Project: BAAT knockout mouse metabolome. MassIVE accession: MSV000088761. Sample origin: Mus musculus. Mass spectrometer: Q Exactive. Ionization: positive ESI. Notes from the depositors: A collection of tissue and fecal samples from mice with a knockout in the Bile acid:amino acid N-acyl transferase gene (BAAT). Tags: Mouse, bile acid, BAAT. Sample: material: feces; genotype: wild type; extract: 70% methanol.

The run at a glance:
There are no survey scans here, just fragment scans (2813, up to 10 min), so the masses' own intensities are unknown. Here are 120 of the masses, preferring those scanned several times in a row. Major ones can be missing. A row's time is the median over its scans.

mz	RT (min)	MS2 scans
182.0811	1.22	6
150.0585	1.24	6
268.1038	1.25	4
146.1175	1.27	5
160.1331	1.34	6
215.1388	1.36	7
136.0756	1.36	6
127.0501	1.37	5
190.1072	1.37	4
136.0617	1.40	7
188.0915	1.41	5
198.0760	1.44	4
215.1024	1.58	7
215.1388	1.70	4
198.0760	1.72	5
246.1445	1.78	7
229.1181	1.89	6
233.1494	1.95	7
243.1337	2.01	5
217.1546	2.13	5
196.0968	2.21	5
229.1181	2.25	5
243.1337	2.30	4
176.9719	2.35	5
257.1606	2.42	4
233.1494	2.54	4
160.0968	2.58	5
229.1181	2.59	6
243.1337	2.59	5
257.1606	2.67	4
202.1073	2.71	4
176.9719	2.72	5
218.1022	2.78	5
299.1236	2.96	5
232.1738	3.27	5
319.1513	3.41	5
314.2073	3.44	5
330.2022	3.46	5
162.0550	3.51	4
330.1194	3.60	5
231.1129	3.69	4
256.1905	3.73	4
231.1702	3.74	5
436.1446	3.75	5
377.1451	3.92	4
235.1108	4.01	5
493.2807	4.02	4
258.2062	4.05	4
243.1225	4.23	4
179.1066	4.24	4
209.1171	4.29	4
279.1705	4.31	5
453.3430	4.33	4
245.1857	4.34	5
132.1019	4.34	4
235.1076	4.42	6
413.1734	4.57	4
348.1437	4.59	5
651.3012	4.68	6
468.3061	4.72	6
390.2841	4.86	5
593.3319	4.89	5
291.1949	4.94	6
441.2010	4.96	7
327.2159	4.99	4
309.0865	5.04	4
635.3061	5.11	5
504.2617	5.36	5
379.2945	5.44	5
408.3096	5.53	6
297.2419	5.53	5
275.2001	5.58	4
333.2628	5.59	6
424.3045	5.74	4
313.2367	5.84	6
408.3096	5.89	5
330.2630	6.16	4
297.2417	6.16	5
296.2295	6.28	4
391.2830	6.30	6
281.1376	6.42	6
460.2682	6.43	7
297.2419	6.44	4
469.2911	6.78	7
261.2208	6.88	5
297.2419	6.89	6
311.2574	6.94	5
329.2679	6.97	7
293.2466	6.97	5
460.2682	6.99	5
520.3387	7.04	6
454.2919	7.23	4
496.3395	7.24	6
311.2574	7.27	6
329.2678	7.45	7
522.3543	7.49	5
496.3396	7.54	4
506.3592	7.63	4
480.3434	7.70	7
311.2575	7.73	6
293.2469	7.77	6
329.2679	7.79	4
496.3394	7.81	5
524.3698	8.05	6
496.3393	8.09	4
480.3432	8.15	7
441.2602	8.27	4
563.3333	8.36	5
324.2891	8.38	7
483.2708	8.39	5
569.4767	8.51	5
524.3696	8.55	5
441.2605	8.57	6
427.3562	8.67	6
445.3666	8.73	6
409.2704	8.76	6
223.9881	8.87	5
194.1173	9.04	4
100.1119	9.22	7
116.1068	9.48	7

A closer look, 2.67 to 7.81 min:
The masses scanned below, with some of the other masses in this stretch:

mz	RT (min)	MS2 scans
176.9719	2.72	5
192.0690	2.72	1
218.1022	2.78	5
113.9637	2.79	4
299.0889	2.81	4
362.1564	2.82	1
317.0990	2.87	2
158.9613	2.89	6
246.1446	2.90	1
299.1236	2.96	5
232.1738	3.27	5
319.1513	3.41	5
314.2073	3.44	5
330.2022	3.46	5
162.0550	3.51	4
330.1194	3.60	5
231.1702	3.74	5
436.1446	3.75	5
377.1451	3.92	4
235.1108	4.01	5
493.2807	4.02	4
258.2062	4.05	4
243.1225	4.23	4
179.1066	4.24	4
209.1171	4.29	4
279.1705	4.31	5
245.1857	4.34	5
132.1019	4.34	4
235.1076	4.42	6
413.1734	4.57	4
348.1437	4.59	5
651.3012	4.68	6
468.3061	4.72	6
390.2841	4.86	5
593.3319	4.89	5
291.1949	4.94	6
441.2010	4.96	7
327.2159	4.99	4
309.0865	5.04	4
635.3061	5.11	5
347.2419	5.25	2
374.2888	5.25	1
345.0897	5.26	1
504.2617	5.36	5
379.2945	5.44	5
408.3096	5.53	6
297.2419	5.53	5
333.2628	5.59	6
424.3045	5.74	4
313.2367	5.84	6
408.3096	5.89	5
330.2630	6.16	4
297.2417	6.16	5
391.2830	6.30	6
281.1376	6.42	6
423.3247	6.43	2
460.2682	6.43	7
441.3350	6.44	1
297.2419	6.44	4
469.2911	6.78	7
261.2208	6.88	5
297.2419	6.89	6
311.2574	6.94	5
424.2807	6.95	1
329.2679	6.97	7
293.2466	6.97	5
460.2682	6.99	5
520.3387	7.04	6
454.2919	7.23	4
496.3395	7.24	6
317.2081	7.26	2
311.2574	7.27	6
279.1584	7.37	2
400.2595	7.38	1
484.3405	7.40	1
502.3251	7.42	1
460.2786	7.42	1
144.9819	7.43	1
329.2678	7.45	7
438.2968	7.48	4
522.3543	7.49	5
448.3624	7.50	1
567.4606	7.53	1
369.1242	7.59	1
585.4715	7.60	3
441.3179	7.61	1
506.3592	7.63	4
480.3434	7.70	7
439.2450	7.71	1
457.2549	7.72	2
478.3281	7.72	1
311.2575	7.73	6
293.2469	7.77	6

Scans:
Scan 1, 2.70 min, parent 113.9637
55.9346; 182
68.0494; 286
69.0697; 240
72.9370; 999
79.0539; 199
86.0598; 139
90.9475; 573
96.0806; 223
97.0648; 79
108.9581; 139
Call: Likely iron adduct ion: FeC2H4NO+. (p = 0.97)

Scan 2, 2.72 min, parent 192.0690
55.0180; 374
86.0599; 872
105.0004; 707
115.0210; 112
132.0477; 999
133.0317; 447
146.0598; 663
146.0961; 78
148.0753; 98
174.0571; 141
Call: Precursor loses C2H4O2 to 132.0477. Assigned ions: 133.0317 C5H9O2S+, 132.0477 C5H10NOS+, 105.0004 C3H5O2S+, 86.0599 C4H8NO+. Likely 3-(2-acetamidoethylsulfanyl)propanoic acid, CC(=O)NCCSCCC(=O)O (C7H13NO3S, [M+H]+). (p = 0.71). Likely class: Carboxylic acids and derivatives.
Ranked candidates for C7H13NO3S [M+H]+: 3-(2-acetamidoethylsulfanyl)propanoic acid, CC(=O)NCCSCCC(=O)O, p=71%; none of these, p=29%

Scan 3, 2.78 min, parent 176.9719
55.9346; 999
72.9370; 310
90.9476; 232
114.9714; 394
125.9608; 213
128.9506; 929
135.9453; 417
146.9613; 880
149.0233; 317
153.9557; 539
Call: Reads as inorganic or metal-containing ion. (p = 0.80)

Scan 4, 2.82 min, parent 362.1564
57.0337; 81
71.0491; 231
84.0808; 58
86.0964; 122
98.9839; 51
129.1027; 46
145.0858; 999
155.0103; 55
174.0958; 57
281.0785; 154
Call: Assigned product ions: 281.0785 C10H18O7P+, 145.0858 C7H13O3+, 71.0491 C4H7O+. Tentative composition C12H29NO9P+. (p = 0.65).
Ranked candidates for C12H25O9P [M+NH4]+: CCCC(=O)OCC(O)COP(=O)(O)OCC(O)COCC (in silico), p=10%; none of these, p=90%

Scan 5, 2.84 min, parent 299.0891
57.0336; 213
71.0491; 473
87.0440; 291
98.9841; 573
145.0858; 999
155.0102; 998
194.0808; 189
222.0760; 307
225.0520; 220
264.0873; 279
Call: Assigned product ions: 155.0102 C3H8O5P+, 145.0858 C7H13O3+, 98.9841 H4O4P+. Tentative composition C10H20O8P+. (p = 0.76).
Ranked candidates: PG 4:0, CCCC(=O)OCC(O)COP(=O)(O)OCC(O)CO as [M+H-H2O]+, p=26%; CCCC(=O)OCC(COP(=O)(O)O)OC(=O)CC as [M+H]+, p=4%; none of these, p=70%

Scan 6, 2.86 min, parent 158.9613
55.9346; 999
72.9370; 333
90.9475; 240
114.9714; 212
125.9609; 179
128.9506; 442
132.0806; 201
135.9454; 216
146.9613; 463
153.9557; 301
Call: Reads as salt cluster ion. (p = 0.80)

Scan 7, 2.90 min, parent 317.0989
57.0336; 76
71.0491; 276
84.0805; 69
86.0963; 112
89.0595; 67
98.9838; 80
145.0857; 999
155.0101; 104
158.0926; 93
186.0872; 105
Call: By mass alone: 145.0857 C7H13O3+, 86.0963 C5H12N+, 84.0805 C5H10N+, 71.0491 C4H7O+, 57.0336 C3H5O+. No formula scored well. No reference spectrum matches.

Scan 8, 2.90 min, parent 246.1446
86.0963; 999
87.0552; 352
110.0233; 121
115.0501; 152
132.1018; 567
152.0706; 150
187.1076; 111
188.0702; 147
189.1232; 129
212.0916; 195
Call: Fragment formulas: 132.1018 C6H14NO2+, 87.0552 C3H7N2O+, 86.0963 C5H12N+. Likely formula C10H19N3O4 ([M+H]+, ion C10H20N3O4+). (p = 0.98). Likely class: Carboxylic acids and derivatives.
Ranked candidates for C10H19N3O4 [M+H]+: Asn-Leu, CC(C)CC(NC(=O)C(N)CC(N)=O)C(=O)O, p=17%; Asparaginyl-Isoleucine, CCC(C)C(NC(=O)C(N)CC(N)=O)C(=O)O, p=9%; none of these, p=74%

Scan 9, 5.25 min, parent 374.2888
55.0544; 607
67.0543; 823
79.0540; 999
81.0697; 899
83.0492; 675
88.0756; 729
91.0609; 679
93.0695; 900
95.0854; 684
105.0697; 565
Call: Assigned ions: 93.0695 C7H9+, 79.0540 C6H7+. Tentative composition C20H40NO5+. (p = 0.71)

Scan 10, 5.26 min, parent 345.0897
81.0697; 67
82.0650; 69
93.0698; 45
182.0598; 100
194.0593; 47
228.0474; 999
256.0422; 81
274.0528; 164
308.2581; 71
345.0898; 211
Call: Likely formula C17H16N2O4S ([M+H]+, ion C17H17N2O4S+). (p = 0.80)

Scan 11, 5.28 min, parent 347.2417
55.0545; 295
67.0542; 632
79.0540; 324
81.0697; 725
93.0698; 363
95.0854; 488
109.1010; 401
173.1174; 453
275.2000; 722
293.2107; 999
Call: Precursor loses 3 H2O to 293.2107. Likely formula C18H34O6 ([M+H]+, ion C18H35O6+). (p = 0.99) Likely class: Fatty Acyls.

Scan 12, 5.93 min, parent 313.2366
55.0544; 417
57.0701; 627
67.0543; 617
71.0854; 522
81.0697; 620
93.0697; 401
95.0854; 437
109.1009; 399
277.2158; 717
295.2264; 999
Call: Peaks explained: 295.2264 C18H31O3+, 277.2158 C18H29O2+, 81.0697 C6H9+, 71.0854 C5H11+, 67.0543 C5H7+, 57.0701 C4H9+. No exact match. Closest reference: 16-hydroxypalmitic acid, O=C(O)CCCCCCCCCCCCCCCO ([M+H-H2O]+ 255.2319), shifted by +58.0055 (+C2H2O2). That gives C18H33O4+. The scaffold is a hypothesis.

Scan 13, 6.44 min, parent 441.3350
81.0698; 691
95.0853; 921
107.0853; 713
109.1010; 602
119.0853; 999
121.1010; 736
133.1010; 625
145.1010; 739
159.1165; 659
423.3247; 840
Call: Level 3: related to the [M+H-H2O]+ ion of Asiatic Acid, CC1CCC2(C(=O)O)CCC3(C)C(=CCC4C5(C)CC(O)C(O)C(C)(CO)C5CCC43C)C2C1C, with -CH2O (-30.0106 Da). Ion formula C29H45O3+. The scaffold is a hypothesis.

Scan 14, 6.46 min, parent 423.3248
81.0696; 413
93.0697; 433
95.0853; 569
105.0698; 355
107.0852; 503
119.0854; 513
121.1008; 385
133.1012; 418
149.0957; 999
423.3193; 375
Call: Assigned ions: 149.0957 C10H13O+, 95.0853 C7H11+. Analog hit: enoxolone | CC1(C(=O)O)CCC2(C)CCC3(C)C(=CC(=O)C4C5(C)CCC(O)C(C)(C)C5CCC43C)C2C1 | [M+H-H2O]+ | delta -30.0106 | -CH2O. Ion formula C29H43O2+. Treat the relationship as a lead only.

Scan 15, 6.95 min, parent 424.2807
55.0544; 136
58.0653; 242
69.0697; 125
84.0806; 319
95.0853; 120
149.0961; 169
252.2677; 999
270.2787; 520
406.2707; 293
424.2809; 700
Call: Likely formula C20H42NO6P ([M+H]+, ion C20H43NO6P+). (p = 0.84) Likely class: Glycerophospholipids.

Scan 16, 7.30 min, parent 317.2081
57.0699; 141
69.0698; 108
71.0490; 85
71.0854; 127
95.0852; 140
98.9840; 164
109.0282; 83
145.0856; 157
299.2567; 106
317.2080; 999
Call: Ion formula C18H30NaO3+; adduct and structure open. Another ion of the same compound would help confirm this. (p = 0.98)

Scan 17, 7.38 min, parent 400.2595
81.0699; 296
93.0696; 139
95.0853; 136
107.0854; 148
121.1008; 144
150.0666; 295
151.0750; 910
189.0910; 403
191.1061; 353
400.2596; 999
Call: By mass alone: 121.1008 C9H13+, 107.0854 C8H11+, 95.0853 C7H11+, 93.0696 C7H9+, 81.0699 C6H9+. Ranked ion formulas (unconfirmed): C21H39NO4P+ 0.52; C23H34N3O3+ 0.47. If right, neutral C21H38NO4P, [M+H]+. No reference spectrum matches.

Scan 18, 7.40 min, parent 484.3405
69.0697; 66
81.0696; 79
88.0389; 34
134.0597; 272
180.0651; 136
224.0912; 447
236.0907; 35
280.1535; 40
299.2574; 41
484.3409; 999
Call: By mass alone: 88.0389 C3H6NO2+, 81.0696 C6H9+, 69.0697 C5H9+. Ranked ion formulas (unconfirmed): C30H46NO4+ 0.77. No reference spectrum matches.

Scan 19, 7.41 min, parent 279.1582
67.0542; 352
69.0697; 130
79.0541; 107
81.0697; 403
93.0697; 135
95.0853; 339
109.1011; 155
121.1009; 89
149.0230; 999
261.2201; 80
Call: Tentatively Dibutyl phthalate, CCCCOC(=O)c1ccccc1C(=O)OCCCC or a related isomer (C16H22O4, [M+H]+). (p = 0.66) Likely class: Benzene and substituted derivatives.

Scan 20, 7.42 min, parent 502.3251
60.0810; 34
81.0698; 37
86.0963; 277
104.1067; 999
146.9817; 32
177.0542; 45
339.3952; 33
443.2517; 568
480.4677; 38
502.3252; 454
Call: Precursor loses C3H9N to 443.2517. Likely formula C24H50NO6P ([M+Na]+, ion C24H50NNaO6P+). (p = 0.98) Likely class: Glycerophospholipids.

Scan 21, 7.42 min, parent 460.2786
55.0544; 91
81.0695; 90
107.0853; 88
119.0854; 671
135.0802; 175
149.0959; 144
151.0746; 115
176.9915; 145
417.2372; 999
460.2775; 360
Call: Likely formula C21H44NO6P ([M+Na]+, ion C21H44NNaO6P+). (p = 0.95)

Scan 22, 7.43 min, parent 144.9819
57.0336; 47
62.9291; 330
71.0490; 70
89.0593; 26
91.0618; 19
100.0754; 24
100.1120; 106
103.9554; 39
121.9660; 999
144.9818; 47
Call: Reads as inorganic or metal-containing ion. (p = 0.80)

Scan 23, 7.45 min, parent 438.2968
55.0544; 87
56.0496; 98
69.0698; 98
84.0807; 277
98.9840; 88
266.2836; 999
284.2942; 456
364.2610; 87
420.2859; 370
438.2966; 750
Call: Elutes with scan 21, and the two masses fit one molecule, C21H44NO6P, as [M+Na]+ there and [M+H]+ here. [M+H]+ of C21H44NO6P. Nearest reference: LPE O-16:1; the fit is partial. Belongs to ether lysophosphatidylethanolamine.

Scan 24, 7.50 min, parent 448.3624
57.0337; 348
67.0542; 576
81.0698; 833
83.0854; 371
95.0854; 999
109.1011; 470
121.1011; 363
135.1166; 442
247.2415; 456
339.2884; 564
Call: Assigned product ions: 339.2884 C21H39O3+, 95.0854 C7H11+, 81.0698 C6H9+, 67.0542 C5H7+. Tentatively Diglyceryl monooleate, CCCCCCCCC=CCCCCCCCC(=O)OCC(O)COCC(O)CO or a related isomer (C24H46O6, [M+NH4]+). (p = 0.51). Likely class: Glycerolipids.
Ranked candidates for C24H46O6 [M+NH4]+: Diglyceryl monooleate, CCCCCCCCC=CCCCCCCCC(=O)OCC(O)COCC(O)CO, p=28%; [2-(2,3-dihydroxypropoxy)-3-hydroxypropyl] octadec-9-enoate, CCCCCCCCC=CCCCCCCCC(=O)OCC(CO)OCC(O)CO, p=9%; CCCCCCCCC=CCCCCCCCC(=O)OC(CO)COCC(O)CO, p=6%; none of these, p=57%

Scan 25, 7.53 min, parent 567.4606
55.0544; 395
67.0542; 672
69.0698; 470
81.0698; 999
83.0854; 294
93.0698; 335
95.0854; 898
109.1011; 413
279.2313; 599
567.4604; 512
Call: Assigned ions: 95.0854 C7H11+, 81.0698 C6H9+, 67.0542 C5H7+. Tentative composition C34H63O6+. (p = 0.53)

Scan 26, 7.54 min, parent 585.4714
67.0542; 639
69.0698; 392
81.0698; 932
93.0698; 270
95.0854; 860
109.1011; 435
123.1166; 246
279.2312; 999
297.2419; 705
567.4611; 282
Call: Precursor loses H2O to 567.4611. Tentative composition C34H65O7+.

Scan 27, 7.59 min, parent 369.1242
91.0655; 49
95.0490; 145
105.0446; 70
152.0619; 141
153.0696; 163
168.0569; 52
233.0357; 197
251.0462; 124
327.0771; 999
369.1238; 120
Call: Precursor loses C3H6 to 327.0771. Tentatively diphenyl (4-propan-2-ylphenyl) phosphate, CC(C)c1ccc(OP(=O)(Oc2ccccc2)Oc2ccccc2)cc1 or a related isomer (C21H21O4P, [M+H]+). (p = 0.51) Likely class: Organic phosphoric acids and derivatives.

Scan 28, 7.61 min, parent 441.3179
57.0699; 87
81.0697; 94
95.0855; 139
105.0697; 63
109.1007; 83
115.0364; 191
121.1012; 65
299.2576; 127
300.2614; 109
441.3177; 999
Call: Tentative composition C23H46NaO6+. (p = 0.69)

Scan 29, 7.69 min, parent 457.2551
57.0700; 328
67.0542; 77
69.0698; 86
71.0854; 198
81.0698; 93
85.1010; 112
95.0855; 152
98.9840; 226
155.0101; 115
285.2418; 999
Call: Peaks explained: 285.2418 C17H33O3+, 155.0101 C3H8O5P+, 98.9840 H4O4P+, 95.0855 C7H11+, 71.0854 C5H11+, 57.0700 C4H9+. A weak lead: LPG 14:0, C20H41O9P, [M+H]+. (p = 0.67)

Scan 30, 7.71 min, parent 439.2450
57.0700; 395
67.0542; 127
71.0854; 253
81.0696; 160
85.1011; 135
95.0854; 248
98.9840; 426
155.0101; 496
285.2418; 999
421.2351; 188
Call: Appears at about the same time as scan 29, and together they fit one molecule, C20H41O9P, as [M+H]+ there and [M+H-H2O]+ here. Precursor loses H2O to 421.2351. A weak lead: LPG 14:0, C20H41O9P, [M+H-H2O]+. (p = 0.68)

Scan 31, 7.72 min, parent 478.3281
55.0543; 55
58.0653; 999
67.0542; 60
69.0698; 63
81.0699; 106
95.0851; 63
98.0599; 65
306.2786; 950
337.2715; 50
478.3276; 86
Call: Likely the lipid LPC 16:0 (C24H50NO7P, [M+H-H2O]+). A better scan would help confirm this. (p = 0.72)

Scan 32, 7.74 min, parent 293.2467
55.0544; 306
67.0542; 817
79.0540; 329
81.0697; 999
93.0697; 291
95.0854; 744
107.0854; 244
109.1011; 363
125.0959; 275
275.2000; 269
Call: A weak lead: FA 18:3 methyl ester, C19H32O2, [M+H]+. (p = 0.57)

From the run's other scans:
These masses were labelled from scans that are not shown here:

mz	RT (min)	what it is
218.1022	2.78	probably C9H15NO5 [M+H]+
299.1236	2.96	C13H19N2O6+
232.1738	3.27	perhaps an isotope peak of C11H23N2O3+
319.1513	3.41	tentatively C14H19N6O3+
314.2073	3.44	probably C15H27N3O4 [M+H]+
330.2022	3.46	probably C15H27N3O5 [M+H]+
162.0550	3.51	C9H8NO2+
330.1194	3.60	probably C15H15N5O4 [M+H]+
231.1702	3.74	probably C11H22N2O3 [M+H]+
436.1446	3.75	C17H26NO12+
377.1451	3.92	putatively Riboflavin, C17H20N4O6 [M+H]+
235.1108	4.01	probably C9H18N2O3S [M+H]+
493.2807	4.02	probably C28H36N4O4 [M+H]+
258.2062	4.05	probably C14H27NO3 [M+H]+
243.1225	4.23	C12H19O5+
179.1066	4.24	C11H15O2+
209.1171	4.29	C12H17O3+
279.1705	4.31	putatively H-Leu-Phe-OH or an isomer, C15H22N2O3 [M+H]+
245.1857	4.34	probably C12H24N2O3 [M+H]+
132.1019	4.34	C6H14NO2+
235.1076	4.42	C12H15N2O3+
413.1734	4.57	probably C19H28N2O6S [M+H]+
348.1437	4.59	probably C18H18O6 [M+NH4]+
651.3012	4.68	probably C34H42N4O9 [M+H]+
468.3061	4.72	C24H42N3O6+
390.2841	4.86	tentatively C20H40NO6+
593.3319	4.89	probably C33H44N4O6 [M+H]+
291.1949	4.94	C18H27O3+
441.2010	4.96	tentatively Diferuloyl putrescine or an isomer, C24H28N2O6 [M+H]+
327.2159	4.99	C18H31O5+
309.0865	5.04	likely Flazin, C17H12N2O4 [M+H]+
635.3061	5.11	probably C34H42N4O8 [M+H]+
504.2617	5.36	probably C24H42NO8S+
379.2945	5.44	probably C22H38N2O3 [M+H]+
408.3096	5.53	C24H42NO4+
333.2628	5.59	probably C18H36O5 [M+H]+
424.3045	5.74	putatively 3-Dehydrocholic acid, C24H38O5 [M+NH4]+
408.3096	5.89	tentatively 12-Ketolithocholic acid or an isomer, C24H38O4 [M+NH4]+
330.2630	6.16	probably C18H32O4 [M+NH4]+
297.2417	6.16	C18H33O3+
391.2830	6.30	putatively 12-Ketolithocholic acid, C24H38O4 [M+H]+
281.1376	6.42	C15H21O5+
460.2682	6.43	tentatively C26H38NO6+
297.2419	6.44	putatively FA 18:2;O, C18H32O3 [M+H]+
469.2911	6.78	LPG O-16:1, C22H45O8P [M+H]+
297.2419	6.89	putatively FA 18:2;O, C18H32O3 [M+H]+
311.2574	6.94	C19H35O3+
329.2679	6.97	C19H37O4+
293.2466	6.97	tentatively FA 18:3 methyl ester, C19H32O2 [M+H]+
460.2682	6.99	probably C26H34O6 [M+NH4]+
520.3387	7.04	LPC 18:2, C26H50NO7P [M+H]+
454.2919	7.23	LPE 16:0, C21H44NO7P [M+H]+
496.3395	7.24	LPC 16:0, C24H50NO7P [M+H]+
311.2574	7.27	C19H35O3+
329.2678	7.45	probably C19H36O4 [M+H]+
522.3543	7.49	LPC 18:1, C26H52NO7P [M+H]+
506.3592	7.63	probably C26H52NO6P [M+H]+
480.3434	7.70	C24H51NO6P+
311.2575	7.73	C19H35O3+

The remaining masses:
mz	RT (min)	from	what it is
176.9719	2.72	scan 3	probably an inorganic or metal-containing ion
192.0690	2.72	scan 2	likely 3-(2-acetamidoethylsulfanyl)propanoic acid, C7H13NO3S [M+H]+
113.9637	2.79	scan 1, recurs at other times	probably an iron adduct ion (perhaps background, or a peak's tail)
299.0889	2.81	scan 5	tentatively C10H20O8P+
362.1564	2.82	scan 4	tentatively C12H29NO9P+
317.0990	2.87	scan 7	unassigned
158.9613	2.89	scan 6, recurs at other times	probably a salt cluster ion (perhaps background, or a peak's tail)
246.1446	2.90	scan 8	probably C10H19N3O4 [M+H]+
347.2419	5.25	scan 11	probably C18H34O6 [M+H]+
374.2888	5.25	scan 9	tentatively C20H40NO5+
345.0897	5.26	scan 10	probably C17H16N2O4S [M+H]+
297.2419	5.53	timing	probably [M+H-2H2O]+ of the molecule that gives 333.2628 (C18H36O5)
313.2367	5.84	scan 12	C18H33O4+
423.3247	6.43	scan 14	C29H43O2+
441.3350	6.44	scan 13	C29H45O3+
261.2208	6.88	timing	probably [M+H-2H2O]+ of the molecule that gives 297.2419 (putatively FA 18:2;O)
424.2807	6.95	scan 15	probably C20H42NO6P [M+H]+
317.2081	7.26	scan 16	probably C18H30NaO3+
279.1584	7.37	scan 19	tentatively Dibutyl phthalate or an isomer, C16H22O4 [M+H]+, usually a lab contaminant
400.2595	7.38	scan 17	unassigned
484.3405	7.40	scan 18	unassigned
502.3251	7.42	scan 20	probably C24H50NO6P [M+Na]+
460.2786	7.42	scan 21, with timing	probably [M+Na]+ of the molecule that gives 438.2968 (tentatively LPE O-16:1 or an isomer)
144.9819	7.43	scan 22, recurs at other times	probably an inorganic or metal-containing ion (perhaps background, or a peak's tail)
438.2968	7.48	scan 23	tentatively LPE O-16:1 or an isomer, C21H44NO6P [M+H]+
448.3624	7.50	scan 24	tentatively Diglyceryl monooleate or an isomer, C24H46O6 [M+NH4]+
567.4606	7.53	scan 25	tentatively C34H63O6+
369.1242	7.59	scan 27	tentatively diphenyl (4-propan-2-ylphenyl) phosphate or an isomer, C21H21O4P [M+H]+, usually a lab contaminant
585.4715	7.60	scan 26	tentatively C34H65O7+
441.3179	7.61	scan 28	tentatively C23H46NaO6+
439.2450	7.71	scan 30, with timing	probably [M+H-H2O]+ of the molecule that gives 457.2549 (tentatively LPG 14:0)
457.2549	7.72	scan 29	tentatively LPG 14:0, C20H41O9P [M+H]+
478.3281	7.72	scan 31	likely LPC 16:0, C24H50NO7P [M+H-H2O]+
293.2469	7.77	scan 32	tentatively FA 18:3 methyl ester, C19H32O2 [M+H]+

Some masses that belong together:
- At 5.59 min, 2 masses probably come from one molecule, C18H36O5: 333.2628 [M+H]+ and 297.2419 [M+H-2H2O]+.
- At 6.89 min, 2 masses probably come from one molecule, putatively FA 18:2;O (C18H32O3): 297.2419 [M+H]+ and 261.2208 [M+H-2H2O]+.
- At 7.48 min, 2 masses probably come from one molecule, tentatively LPE O-16:1 or an isomer (C21H44NO6P): 438.2968 [M+H]+ and 460.2786 [M+Na]+.
- At 7.72 min, 2 masses probably come from one molecule, tentatively LPG 14:0 (C20H41O9P): 457.2549 [M+H]+ and 439.2450 [M+H-H2O]+.